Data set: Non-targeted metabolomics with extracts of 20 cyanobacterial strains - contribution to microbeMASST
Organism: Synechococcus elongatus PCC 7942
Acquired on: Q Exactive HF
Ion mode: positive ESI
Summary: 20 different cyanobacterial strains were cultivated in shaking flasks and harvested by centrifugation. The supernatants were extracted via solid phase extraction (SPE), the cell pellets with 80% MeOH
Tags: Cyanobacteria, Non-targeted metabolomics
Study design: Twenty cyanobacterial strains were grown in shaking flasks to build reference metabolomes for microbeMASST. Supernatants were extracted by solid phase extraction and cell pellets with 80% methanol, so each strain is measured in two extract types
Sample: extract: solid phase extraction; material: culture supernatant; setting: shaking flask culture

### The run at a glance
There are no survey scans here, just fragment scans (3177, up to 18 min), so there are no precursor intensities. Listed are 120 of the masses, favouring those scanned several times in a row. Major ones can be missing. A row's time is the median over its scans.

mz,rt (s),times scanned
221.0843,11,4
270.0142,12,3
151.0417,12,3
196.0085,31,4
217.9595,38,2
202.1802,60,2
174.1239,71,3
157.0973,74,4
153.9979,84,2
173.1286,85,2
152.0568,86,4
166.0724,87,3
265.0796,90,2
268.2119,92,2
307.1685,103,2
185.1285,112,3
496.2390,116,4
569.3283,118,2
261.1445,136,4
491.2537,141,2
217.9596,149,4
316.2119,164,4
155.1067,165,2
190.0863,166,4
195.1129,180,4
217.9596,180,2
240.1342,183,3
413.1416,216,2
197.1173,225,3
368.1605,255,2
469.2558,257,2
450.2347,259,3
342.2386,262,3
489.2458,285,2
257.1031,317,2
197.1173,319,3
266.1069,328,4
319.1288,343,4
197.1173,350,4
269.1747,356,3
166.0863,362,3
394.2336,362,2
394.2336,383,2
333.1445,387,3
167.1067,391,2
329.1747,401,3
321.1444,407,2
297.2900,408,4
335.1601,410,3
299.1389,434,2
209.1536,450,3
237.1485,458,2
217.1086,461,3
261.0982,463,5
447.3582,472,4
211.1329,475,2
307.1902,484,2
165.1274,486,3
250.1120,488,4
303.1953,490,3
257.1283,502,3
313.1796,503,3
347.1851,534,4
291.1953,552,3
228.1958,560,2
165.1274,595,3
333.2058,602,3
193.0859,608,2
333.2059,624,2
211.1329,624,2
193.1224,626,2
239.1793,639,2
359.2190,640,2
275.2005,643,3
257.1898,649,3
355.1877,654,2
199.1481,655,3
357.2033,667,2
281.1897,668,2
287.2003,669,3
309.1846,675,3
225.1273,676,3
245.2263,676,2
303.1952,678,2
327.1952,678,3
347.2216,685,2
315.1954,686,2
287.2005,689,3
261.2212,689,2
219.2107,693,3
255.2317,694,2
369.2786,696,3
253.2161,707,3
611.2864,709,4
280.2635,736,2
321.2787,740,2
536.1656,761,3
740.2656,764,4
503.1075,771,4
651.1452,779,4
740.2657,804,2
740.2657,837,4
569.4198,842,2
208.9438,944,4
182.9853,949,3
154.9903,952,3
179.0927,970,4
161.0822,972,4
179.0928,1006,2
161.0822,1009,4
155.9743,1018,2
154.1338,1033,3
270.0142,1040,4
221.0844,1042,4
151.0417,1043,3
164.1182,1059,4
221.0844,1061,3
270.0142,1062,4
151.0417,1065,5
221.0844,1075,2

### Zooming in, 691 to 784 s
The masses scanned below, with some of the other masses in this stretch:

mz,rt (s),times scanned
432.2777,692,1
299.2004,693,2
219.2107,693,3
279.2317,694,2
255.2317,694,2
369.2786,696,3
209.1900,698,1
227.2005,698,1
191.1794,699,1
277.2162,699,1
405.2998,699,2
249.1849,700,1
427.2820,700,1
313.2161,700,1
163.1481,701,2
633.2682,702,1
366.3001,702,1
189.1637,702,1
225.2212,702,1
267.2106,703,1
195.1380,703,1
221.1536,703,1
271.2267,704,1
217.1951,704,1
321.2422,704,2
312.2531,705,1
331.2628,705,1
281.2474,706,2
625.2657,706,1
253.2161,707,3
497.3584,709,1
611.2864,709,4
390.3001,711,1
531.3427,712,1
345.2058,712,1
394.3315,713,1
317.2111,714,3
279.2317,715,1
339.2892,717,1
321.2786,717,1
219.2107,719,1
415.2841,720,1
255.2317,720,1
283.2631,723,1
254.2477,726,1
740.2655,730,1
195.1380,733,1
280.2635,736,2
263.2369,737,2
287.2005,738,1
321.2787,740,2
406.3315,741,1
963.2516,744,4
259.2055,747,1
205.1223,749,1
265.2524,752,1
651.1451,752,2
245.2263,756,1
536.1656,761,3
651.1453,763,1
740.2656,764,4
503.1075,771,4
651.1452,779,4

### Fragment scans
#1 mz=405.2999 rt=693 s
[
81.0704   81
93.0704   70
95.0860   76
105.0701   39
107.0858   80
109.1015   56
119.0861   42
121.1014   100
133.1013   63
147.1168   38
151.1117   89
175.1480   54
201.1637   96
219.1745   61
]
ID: Composition C25H41O4+; not identified further.
Assigned peaks: 81.0704 C6H9+; 93.0704 C7H9+; 95.0860 C7H11+; 105.0701 C8H9+; 107.0858 C8H11+; 109.1015 C8H13+; 119.0861 C9H11+; 121.1014 C9H13+; 133.1013 C10H13+; 147.1168 C11H15+; 151.1117 C10H15O+; 175.1480 C13H19+; 201.1637 C15H21+; 219.1745 C15H23O+

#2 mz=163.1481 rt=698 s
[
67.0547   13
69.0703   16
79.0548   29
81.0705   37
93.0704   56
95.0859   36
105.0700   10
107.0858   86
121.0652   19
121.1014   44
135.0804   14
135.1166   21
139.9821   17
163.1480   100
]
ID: Composition C12H19+; not identified further.
Assigned peaks: 67.0547 C5H7+ loss of C7H12; 69.0703 C5H9+ loss of C7H10; 79.0548 C6H7+ loss of C6H12; 81.0705 C6H9+ loss of C6H10; 93.0704 C7H9+ loss of C5H10; 95.0859 C7H11+ loss of C5H8; 105.0700 C8H9+ loss of C4H10; 107.0858 C8H11+ loss of C4H8; 121.1014 C9H13+ loss of C3H6; 135.1166 C10H15+ loss of C2H4; 163.1480 C12H19+ precursor

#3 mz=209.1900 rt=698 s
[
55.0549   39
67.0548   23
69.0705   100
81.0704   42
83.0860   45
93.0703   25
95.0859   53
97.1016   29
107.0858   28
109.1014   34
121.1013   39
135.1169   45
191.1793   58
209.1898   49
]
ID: Composition C14H25O+; not identified further. Likely class: Fatty Acyls.
Assigned peaks: 55.0549 C4H7+; 67.0548 C5H7+; 69.0705 C5H9+; 81.0704 C6H9+; 83.0860 C6H11+; 93.0703 C7H9+; 95.0859 C7H11+; 97.1016 C7H13+; 107.0858 C8H11+; 109.1014 C8H13+; 121.1013 C9H13+ loss of C5H12O; 135.1169 C10H15+ loss of C4H10O; 191.1793 C14H23+ loss of H2O; 209.1898 C14H25O+ precursor

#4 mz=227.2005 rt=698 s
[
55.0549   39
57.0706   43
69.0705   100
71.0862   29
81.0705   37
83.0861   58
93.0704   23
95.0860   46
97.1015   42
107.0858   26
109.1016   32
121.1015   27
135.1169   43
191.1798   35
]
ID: Composition C14H27O2+; not identified further.
Assigned peaks: 55.0549 C4H7+; 57.0706 C4H9+; 69.0705 C5H9+; 71.0862 C5H11+; 81.0705 C6H9+; 83.0861 C6H11+; 93.0704 C7H9+; 95.0860 C7H11+; 97.1015 C7H13+; 107.0858 C8H11+; 109.1016 C8H13+; 121.1015 C9H13+; 191.1798 C14H23+ loss of 2 H2O

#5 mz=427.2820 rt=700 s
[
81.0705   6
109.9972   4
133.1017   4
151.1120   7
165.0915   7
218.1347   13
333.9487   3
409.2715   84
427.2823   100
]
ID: Losses from the precursor: H2O to 409.2715. Ranked ion formulas (unconfirmed): C20H44O7P+ 0.57; C25H40NaO4+ 0.31. The first would be C20H43O7P as [M+H]+. If C20H44O7P+: fragment formulas: 409.2715 C20H42O6P+, 165.0915 C10H13O2+, 151.1120 C10H15O+, 133.1017 C10H13+, 81.0705 C6H9+. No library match.

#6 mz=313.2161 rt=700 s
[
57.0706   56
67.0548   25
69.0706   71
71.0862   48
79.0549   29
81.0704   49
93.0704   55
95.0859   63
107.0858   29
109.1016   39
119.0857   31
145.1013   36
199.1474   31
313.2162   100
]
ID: Composition C21H29O2+; not identified further.
Assigned peaks: 57.0706 C4H9+; 67.0548 C5H7+; 69.0706 C5H9+; 71.0862 C5H11+; 79.0549 C6H7+; 81.0704 C6H9+; 93.0704 C7H9+; 95.0859 C7H11+; 107.0858 C8H11+; 109.1016 C8H13+; 119.0857 C9H11+; 145.1013 C11H13+; 313.2162 C21H29O2+ precursor

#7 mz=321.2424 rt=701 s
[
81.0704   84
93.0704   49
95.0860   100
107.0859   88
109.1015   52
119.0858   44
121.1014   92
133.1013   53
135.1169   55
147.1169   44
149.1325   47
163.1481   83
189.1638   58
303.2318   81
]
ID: Composition C20H33O3+; not identified further.
Assigned peaks: 81.0704 C6H9+; 93.0704 C7H9+; 95.0860 C7H11+; 107.0859 C8H11+; 109.1015 C8H13+; 119.0858 C9H11+; 121.1014 C9H13+; 133.1013 C10H13+; 135.1169 C10H15+; 147.1169 C11H15+; 149.1325 C11H17+; 163.1481 C12H19+; 189.1638 C14H21+; 303.2318 C20H31O2+ loss of H2O

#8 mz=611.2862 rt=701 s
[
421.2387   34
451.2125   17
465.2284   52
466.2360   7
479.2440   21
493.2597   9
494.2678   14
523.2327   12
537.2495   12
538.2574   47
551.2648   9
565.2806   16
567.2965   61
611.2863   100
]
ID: Likely formula C35H38N4O6 ([M+H]+, ion C35H39N4O6+). Likely class: Tetrapyrroles and derivatives.
Assigned peaks: 451.2125 C27H31O6+; 537.2495 C32H33N4O4+ loss of C3H6O2; 538.2574 C32H34N4O4+•; 567.2965 C34H39N4O4+ loss of CO2; 611.2863 C35H39N4O6+ precursor
Ranked candidates for C35H38N4O6 [M+H]+: CCC1=C(C)C2=NC1=CC1=NC(=C(CC(=O)OC)C3=NC(=CC4=NC(=C2)C(CC)=C4C)C(C)C3CCC(=O)O)C(C(=O)O)=C1C (in silico) (6%); CCC1c2cc3[nH]c4c(c3C)C(=O)C(C(=O)O)c4c3nc(cc4[nH]c(cc(n2)C1C)c(C(C)=O)c4C)C(C)C3CCC(=O)OC (6%); something else (88%)

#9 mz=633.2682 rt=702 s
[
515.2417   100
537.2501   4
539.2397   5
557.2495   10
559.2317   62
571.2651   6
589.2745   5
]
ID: Ion formula probably C35H38N4NaO6+.

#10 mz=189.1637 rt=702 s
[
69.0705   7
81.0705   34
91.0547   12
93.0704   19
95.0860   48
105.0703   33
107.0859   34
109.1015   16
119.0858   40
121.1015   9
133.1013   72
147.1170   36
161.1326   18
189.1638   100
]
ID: Composition C14H21+; not identified further.
Assigned peaks: 69.0705 C5H9+; 81.0705 C6H9+; 91.0547 C7H7+ loss of C7H14; 93.0704 C7H9+ loss of C7H12; 95.0860 C7H11+ loss of C7H10; 105.0703 C8H9+ loss of C6H12; 107.0859 C8H11+ loss of C6H10; 109.1015 C8H13+ loss of C6H8; 119.0858 C9H11+ loss of C5H10; 121.1015 C9H13+ loss of C5H8; 133.1013 C10H13+ loss of C4H8; 147.1170 C11H15+ loss of C3H6; 161.1326 C12H17+ loss of C2H4; 189.1638 C14H21+ precursor

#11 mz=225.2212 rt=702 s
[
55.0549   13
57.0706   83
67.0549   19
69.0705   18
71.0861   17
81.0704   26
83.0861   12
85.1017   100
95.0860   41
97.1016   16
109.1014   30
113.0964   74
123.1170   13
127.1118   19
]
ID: Composition C15H29O+; not identified further.
Assigned peaks: 55.0549 C4H7+; 57.0706 C4H9+; 67.0549 C5H7+; 69.0705 C5H9+; 71.0861 C5H11+; 81.0704 C6H9+; 83.0861 C6H11+; 85.1017 C6H13+; 95.0860 C7H11+; 97.1016 C7H13+; 109.1014 C8H13+; 113.0964 C7H13O+; 123.1170 C9H15+; 127.1118 C8H15O+ loss of C7H14

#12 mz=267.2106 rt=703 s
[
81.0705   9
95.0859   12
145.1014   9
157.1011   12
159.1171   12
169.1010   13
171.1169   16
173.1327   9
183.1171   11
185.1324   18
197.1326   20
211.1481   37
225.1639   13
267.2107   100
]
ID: Composition C20H27+; not identified further.
Assigned peaks: 81.0705 C6H9+; 95.0859 C7H11+; 145.1014 C11H13+; 157.1011 C12H13+; 159.1171 C12H15+; 169.1010 C13H13+ loss of C7H14; 171.1169 C13H15+ loss of C7H12; 173.1327 C13H17+ loss of C7H10; 183.1171 C14H15+ loss of C6H12; 185.1324 C14H17+ loss of C6H10; 197.1326 C15H17+ loss of C5H10; 211.1481 C16H19+ loss of C4H8; 225.1639 C17H21+ loss of C3H6; 267.2107 C20H27+ precursor

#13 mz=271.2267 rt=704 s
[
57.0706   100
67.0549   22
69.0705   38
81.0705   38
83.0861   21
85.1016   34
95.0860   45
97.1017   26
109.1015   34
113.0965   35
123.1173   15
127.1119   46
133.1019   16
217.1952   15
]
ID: Composition C16H31O3+; not identified further.
Assigned peaks: 57.0706 C4H9+; 67.0549 C5H7+; 69.0705 C5H9+; 81.0705 C6H9+; 83.0861 C6H11+; 85.1016 C6H13+; 95.0860 C7H11+; 97.1017 C7H13+; 109.1015 C8H13+; 113.0965 C7H13O+; 123.1173 C9H15+; 127.1119 C8H15O+; 133.1019 C10H13+; 217.1952 C16H25+ loss of 3 H2O
Ranked candidates for C16H30O3 [M+H]+: 9-Oxohexadecanoic acid, CCCCCCCC(=O)CCCCCCCC(=O)O (24%); 10-keto palmitic acid, CCCCCCC(=O)CCCCCCCCC(=O)O (5%); something else (71%)

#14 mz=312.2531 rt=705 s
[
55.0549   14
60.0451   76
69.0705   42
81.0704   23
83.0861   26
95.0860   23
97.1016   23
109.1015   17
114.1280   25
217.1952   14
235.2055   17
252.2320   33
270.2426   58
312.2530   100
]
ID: Composition C18H34NO3+; not identified further.
Assigned peaks: 55.0549 C4H7+; 60.0451 C2H6NO+; 69.0705 C5H9+; 81.0704 C6H9+; 83.0861 C6H11+; 95.0860 C7H11+; 97.1016 C7H13+; 109.1015 C8H13+; 114.1280 C7H16N+; 217.1952 C16H25+; 235.2055 C16H27O+ loss of C2H7NO2; 252.2320 C16H30NO+ loss of C2H4O2; 270.2426 C16H32NO2+ loss of C2H2O; 312.2530 C18H34NO3+ precursor

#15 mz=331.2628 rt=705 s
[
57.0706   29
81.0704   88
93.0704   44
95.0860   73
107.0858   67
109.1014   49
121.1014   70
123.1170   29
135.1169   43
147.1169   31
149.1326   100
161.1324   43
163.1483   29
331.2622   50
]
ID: Tentatively the lipid FA 22:4;O (C22H36O3, [M+H-H2O]+).
Assigned peaks: 57.0706 C4H9+; 81.0704 C6H9+; 93.0704 C7H9+; 95.0860 C7H11+; 107.0858 C8H11+; 109.1014 C8H13+; 121.1014 C9H13+; 123.1170 C9H15+; 135.1169 C10H15+; 147.1169 C11H15+; 149.1326 C11H17+; 161.1324 C12H17+; 163.1483 C12H19+; 331.2622 C22H35O2+ precursor

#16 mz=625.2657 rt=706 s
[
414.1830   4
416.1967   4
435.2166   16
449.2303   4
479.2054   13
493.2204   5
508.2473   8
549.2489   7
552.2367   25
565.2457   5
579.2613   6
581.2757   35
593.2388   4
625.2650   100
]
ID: Likely formula C35H36N4O7 ([M+H]+, ion C35H37N4O7+). Likely class: Tetrapyrroles and derivatives.
Assigned peaks: 414.1830 C25H24N3O3+; 416.1967 C25H26N3O3+; 479.2054 C26H29N3O6+•; 552.2367 C32H32N4O5+•; 565.2457 C33H33N4O5+ loss of C2H4O2; 579.2613 C34H35N4O5+ loss of CH2O2; 581.2757 C34H37N4O5+ loss of CO2; 625.2650 C35H37N4O7+ precursor

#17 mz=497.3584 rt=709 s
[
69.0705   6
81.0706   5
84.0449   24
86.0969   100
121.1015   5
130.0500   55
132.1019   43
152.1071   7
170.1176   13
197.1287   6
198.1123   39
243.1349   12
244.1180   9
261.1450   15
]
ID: Ion formula probably C27H49N2O6+. Likely class: Carboxylic acids and derivatives.
Assigned peaks: 69.0705 C5H9+; 81.0706 C6H9+; 84.0449 C4H6NO+; 86.0969 C5H12N+; 121.1015 C9H13+; 130.0500 C5H8NO3+; 132.1019 C6H14NO2+; 152.1071 C9H14NO+; 170.1176 C9H16NO2+; 197.1287 C10H17N2O2+; 198.1123 C10H16NO3+; 243.1349 C11H19N2O4+; 244.1180 C11H18NO5+; 261.1450 C11H21N2O5+

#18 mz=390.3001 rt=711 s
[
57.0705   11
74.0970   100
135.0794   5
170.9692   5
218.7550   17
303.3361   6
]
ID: Ion formula probably C24H40NO3+.
Assigned peaks: 57.0705 C4H9+; 74.0970 C4H12N+

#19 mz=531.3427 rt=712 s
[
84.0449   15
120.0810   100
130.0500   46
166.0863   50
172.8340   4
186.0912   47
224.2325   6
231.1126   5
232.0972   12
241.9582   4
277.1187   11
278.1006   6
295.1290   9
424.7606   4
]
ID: Ion formula probably C30H47N2O6+.
Assigned peaks: 84.0449 C4H6NO+; 120.0810 C8H10N+; 130.0500 C5H8NO3+; 166.0863 C9H12NO2+; 186.0912 C12H12NO+; 231.1126 C13H15N2O2+; 232.0972 C13H14NO3+; 277.1187 C14H17N2O4+; 295.1290 C14H19N2O5+

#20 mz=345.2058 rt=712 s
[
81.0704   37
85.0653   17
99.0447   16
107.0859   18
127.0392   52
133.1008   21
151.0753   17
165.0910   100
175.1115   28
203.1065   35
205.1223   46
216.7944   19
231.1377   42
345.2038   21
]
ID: Composition C21H29O4+; not identified further.
Assigned peaks: 81.0704 C6H9+; 85.0653 C5H9O+; 99.0447 C5H7O2+; 107.0859 C8H11+; 127.0392 C6H7O3+; 133.1008 C10H13+; 151.0753 C9H11O2+; 165.0910 C10H13O2+; 175.1115 C12H15O+; 203.1065 C13H15O2+; 205.1223 C13H17O2+; 231.1377 C15H19O2+; 345.2038 C21H29O4+ precursor
Ranked candidates for C21H28O4 [M+H]+: CC(=CCC1=C(C)C(=O)C(C)=C(C)C1=O)CCC=C(C)CCC(=O)O (5%); CC(=O)Oc1c(C)c(C)c2c(c1C)CCC(C)(CCC=C(C)C=O)O2 (5%); something else (90%)

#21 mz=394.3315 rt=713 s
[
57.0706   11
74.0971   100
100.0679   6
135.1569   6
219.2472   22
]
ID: Composition C24H44NO3+; not identified further.
Assigned peaks: 57.0706 C4H9+; 74.0971 C4H12N+

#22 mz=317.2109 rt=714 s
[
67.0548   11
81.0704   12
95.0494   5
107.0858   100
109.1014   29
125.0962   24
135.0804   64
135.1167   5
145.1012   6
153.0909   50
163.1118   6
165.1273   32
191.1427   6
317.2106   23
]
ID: Composition C20H29O3+; not identified further.
Assigned peaks: 67.0548 C5H7+; 81.0704 C6H9+; 95.0494 C6H7O+; 107.0858 C8H11+; 109.1014 C8H13+; 125.0962 C8H13O+; 135.0804 C9H11O+; 135.1167 C10H15+; 145.1012 C11H13+; 153.0909 C9H13O2+; 163.1118 C11H15O+; 165.1273 C11H17O+; 191.1427 C13H19O+; 317.2106 C20H29O3+ precursor

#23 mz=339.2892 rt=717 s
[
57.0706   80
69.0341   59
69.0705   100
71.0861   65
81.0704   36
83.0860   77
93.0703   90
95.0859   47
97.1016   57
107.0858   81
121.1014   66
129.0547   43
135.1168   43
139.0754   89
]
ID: Composition C21H39O3+; not identified further. Likely class: Glycerolipids.
Assigned peaks: 57.0706 C4H9+; 69.0341 C4H5O+; 69.0705 C5H9+; 71.0861 C5H11+; 81.0704 C6H9+; 83.0860 C6H11+; 93.0703 C7H9+; 95.0859 C7H11+; 97.1016 C7H13+; 107.0858 C8H11+; 121.1014 C9H13+; 129.0547 C6H9O3+; 135.1168 C10H15+; 139.0754 C8H11O2+

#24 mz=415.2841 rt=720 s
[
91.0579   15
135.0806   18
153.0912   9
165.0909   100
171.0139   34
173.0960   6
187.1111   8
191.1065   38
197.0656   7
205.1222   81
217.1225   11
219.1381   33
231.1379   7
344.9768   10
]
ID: Likely formula C26H38O4 ([M+H]+, ion C26H39O4+).
Assigned peaks: 135.0806 C9H11O+; 153.0912 C9H13O2+; 165.0909 C10H13O2+; 173.0960 C12H13O+; 191.1065 C12H15O2+; 205.1222 C13H17O2+; 217.1225 C14H17O2+; 219.1381 C14H19O2+; 231.1379 C15H19O2+
Ranked candidates for C26H38O4 [M+H]+: 11'-Carboxy-alpha-tocotrienol, CC(=CCCC1(C)CCc2c(C)c(O)c(C)c(C)c2O1)CCC=C(C)CCC(=O)O (14%); something else (86%)

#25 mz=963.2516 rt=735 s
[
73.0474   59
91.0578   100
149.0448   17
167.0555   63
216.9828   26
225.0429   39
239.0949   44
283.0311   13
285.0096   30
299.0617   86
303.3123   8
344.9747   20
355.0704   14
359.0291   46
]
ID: Likely siloxane background ion.

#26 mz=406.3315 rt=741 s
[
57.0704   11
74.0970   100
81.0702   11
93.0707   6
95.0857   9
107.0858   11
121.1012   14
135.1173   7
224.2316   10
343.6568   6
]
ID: Composition C25H44NO3+; not identified further.
Assigned peaks: 57.0704 C4H9+; 74.0970 C4H12N+; 81.0702 C6H9+; 93.0707 C7H9+; 95.0857 C7H11+; 107.0858 C8H11+; 121.1012 C9H13+; 135.1173 C10H15+

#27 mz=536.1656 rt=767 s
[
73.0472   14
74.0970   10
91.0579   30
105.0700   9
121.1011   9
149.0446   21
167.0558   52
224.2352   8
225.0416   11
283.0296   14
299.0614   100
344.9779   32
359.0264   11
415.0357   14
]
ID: Likely siloxane background ion.

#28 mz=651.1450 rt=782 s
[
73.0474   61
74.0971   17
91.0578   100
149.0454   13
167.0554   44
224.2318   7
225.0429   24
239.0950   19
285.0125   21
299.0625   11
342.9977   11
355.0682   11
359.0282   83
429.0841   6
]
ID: Likely siloxane background ion.

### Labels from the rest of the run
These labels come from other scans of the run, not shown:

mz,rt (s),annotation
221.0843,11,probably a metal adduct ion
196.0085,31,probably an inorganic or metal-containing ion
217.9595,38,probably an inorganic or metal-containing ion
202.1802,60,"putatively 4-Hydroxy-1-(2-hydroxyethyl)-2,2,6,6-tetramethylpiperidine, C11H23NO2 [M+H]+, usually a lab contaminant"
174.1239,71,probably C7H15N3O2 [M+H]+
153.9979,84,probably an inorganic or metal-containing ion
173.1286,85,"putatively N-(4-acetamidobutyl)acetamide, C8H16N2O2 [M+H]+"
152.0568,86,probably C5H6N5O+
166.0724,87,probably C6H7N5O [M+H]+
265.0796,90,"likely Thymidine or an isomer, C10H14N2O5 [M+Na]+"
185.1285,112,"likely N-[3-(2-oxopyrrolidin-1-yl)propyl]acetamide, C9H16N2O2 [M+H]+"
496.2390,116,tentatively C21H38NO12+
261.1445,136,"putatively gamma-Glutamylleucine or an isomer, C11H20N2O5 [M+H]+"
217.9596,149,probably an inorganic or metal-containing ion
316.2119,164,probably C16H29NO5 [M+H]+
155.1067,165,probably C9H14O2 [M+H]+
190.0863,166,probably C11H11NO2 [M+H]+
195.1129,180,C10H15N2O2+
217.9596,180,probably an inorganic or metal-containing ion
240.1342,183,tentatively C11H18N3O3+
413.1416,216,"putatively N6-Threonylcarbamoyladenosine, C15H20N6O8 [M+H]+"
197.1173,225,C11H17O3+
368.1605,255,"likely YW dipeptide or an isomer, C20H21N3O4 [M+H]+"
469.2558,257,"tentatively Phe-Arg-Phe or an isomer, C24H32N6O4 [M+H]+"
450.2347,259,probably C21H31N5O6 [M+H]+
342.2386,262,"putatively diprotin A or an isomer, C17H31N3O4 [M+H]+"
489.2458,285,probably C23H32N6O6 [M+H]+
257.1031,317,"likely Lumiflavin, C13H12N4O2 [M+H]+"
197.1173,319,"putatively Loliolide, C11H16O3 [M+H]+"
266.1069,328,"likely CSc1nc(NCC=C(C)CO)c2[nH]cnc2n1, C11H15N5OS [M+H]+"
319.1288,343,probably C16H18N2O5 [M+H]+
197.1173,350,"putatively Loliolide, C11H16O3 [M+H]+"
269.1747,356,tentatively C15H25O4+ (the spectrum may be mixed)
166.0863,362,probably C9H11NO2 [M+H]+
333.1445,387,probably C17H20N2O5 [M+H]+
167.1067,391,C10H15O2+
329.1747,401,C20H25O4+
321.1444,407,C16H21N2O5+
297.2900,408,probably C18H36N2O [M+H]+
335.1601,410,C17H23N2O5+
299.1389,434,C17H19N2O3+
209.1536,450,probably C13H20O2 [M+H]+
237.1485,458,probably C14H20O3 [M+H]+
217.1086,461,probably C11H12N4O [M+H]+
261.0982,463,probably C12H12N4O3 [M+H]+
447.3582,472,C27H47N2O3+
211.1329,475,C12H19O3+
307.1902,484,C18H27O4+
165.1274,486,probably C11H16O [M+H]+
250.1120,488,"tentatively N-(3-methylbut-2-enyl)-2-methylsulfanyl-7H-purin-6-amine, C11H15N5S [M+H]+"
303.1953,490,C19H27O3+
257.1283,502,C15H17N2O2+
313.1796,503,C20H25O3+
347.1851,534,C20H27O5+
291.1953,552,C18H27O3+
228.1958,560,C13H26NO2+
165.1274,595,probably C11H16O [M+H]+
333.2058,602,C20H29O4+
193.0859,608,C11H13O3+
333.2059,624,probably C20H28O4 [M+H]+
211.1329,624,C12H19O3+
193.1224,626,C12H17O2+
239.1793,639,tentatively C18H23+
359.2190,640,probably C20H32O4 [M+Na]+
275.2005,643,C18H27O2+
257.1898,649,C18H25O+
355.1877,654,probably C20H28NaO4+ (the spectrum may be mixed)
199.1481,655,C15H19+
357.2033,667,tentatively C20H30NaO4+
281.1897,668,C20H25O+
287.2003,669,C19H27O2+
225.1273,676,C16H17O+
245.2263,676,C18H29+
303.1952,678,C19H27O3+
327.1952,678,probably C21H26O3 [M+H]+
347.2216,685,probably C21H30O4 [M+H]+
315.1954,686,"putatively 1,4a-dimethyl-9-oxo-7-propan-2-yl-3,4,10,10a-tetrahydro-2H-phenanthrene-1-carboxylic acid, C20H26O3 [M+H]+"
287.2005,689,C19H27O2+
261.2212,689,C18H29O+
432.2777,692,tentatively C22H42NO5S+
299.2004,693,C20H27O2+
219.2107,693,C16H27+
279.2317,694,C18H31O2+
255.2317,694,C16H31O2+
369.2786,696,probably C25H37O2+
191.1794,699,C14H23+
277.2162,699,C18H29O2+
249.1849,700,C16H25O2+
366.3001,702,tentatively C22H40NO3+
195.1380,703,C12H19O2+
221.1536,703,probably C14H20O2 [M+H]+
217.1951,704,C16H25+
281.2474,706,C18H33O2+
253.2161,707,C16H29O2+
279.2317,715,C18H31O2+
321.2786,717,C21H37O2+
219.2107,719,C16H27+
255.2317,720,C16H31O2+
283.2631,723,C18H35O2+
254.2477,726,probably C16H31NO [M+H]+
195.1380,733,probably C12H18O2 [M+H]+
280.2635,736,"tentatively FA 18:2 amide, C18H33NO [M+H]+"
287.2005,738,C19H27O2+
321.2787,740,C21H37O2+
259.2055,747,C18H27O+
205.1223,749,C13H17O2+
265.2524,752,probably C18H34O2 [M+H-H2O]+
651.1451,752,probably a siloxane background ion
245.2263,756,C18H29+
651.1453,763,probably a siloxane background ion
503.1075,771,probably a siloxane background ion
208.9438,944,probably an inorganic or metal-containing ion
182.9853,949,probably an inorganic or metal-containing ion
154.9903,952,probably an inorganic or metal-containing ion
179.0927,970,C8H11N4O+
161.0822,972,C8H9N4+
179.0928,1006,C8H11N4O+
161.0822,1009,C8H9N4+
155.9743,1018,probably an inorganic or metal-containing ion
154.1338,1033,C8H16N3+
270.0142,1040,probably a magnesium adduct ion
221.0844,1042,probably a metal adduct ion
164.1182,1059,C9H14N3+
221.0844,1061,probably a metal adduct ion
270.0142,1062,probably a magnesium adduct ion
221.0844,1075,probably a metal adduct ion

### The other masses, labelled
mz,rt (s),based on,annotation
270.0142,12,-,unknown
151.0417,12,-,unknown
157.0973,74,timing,probably [M+H-NH3]+ of the molecule that gives 174.1239 (C7H15N3O2)
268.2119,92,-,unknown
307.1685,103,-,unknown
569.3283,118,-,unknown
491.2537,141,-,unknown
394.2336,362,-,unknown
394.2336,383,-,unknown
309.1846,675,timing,probably [M+H-H2O]+ of the molecule that gives 327.1952 (C21H26O3)
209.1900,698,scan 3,C14H25O+
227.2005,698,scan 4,C14H27O2+
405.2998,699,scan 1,C25H41O4+
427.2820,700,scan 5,unknown
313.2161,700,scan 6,C21H29O2+
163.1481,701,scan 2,C12H19+
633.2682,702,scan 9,tentatively C35H38N4NaO6+
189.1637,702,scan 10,C14H21+
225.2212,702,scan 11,C15H29O+
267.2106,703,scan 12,C20H27+
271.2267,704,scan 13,C16H31O3+
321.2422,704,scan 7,C20H33O3+
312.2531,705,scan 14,C18H34NO3+
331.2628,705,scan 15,"tentatively FA 22:4;O, C22H36O3 [M+H-H2O]+"
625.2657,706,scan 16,probably C35H36N4O7 [M+H]+
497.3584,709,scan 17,tentatively C27H49N2O6+
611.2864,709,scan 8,probably C35H38N4O6 [M+H]+
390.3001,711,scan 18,tentatively C24H40NO3+
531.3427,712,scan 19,tentatively C30H47N2O6+
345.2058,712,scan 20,C21H29O4+
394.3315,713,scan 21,C24H44NO3+
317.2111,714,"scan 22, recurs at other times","C20H29O3+ (perhaps background, or a peak's tail)"
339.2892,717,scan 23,C21H39O3+
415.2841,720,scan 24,probably C26H38O4 [M+H]+
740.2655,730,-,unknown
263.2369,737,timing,probably [M+H-NH3]+ of the molecule that gives 280.2635 (tentatively FA 18:2 amide)
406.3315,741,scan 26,C25H44NO3+
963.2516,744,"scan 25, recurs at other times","probably a siloxane background ion (perhaps background, or a peak's tail)"
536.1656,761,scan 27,probably a siloxane background ion
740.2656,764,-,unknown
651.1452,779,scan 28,probably a siloxane background ion
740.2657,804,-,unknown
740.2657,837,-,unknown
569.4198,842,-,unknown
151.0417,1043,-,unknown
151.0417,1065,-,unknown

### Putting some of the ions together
- At 71 s, 2 masses probably come from one molecule, C7H15N3O2: 174.1239 [M+H]+ and 157.0973 [M+H-NH3]+.
- At 678 s, 2 masses probably come from one molecule, C21H26O3: 327.1952 [M+H]+ and 309.1846 [M+H-H2O]+.
- At 736 s, 2 masses probably come from one molecule, tentatively FA 18:2 amide (C18H33NO): 280.2635 [M+H]+ and 263.2369 [M+H-NH3]+.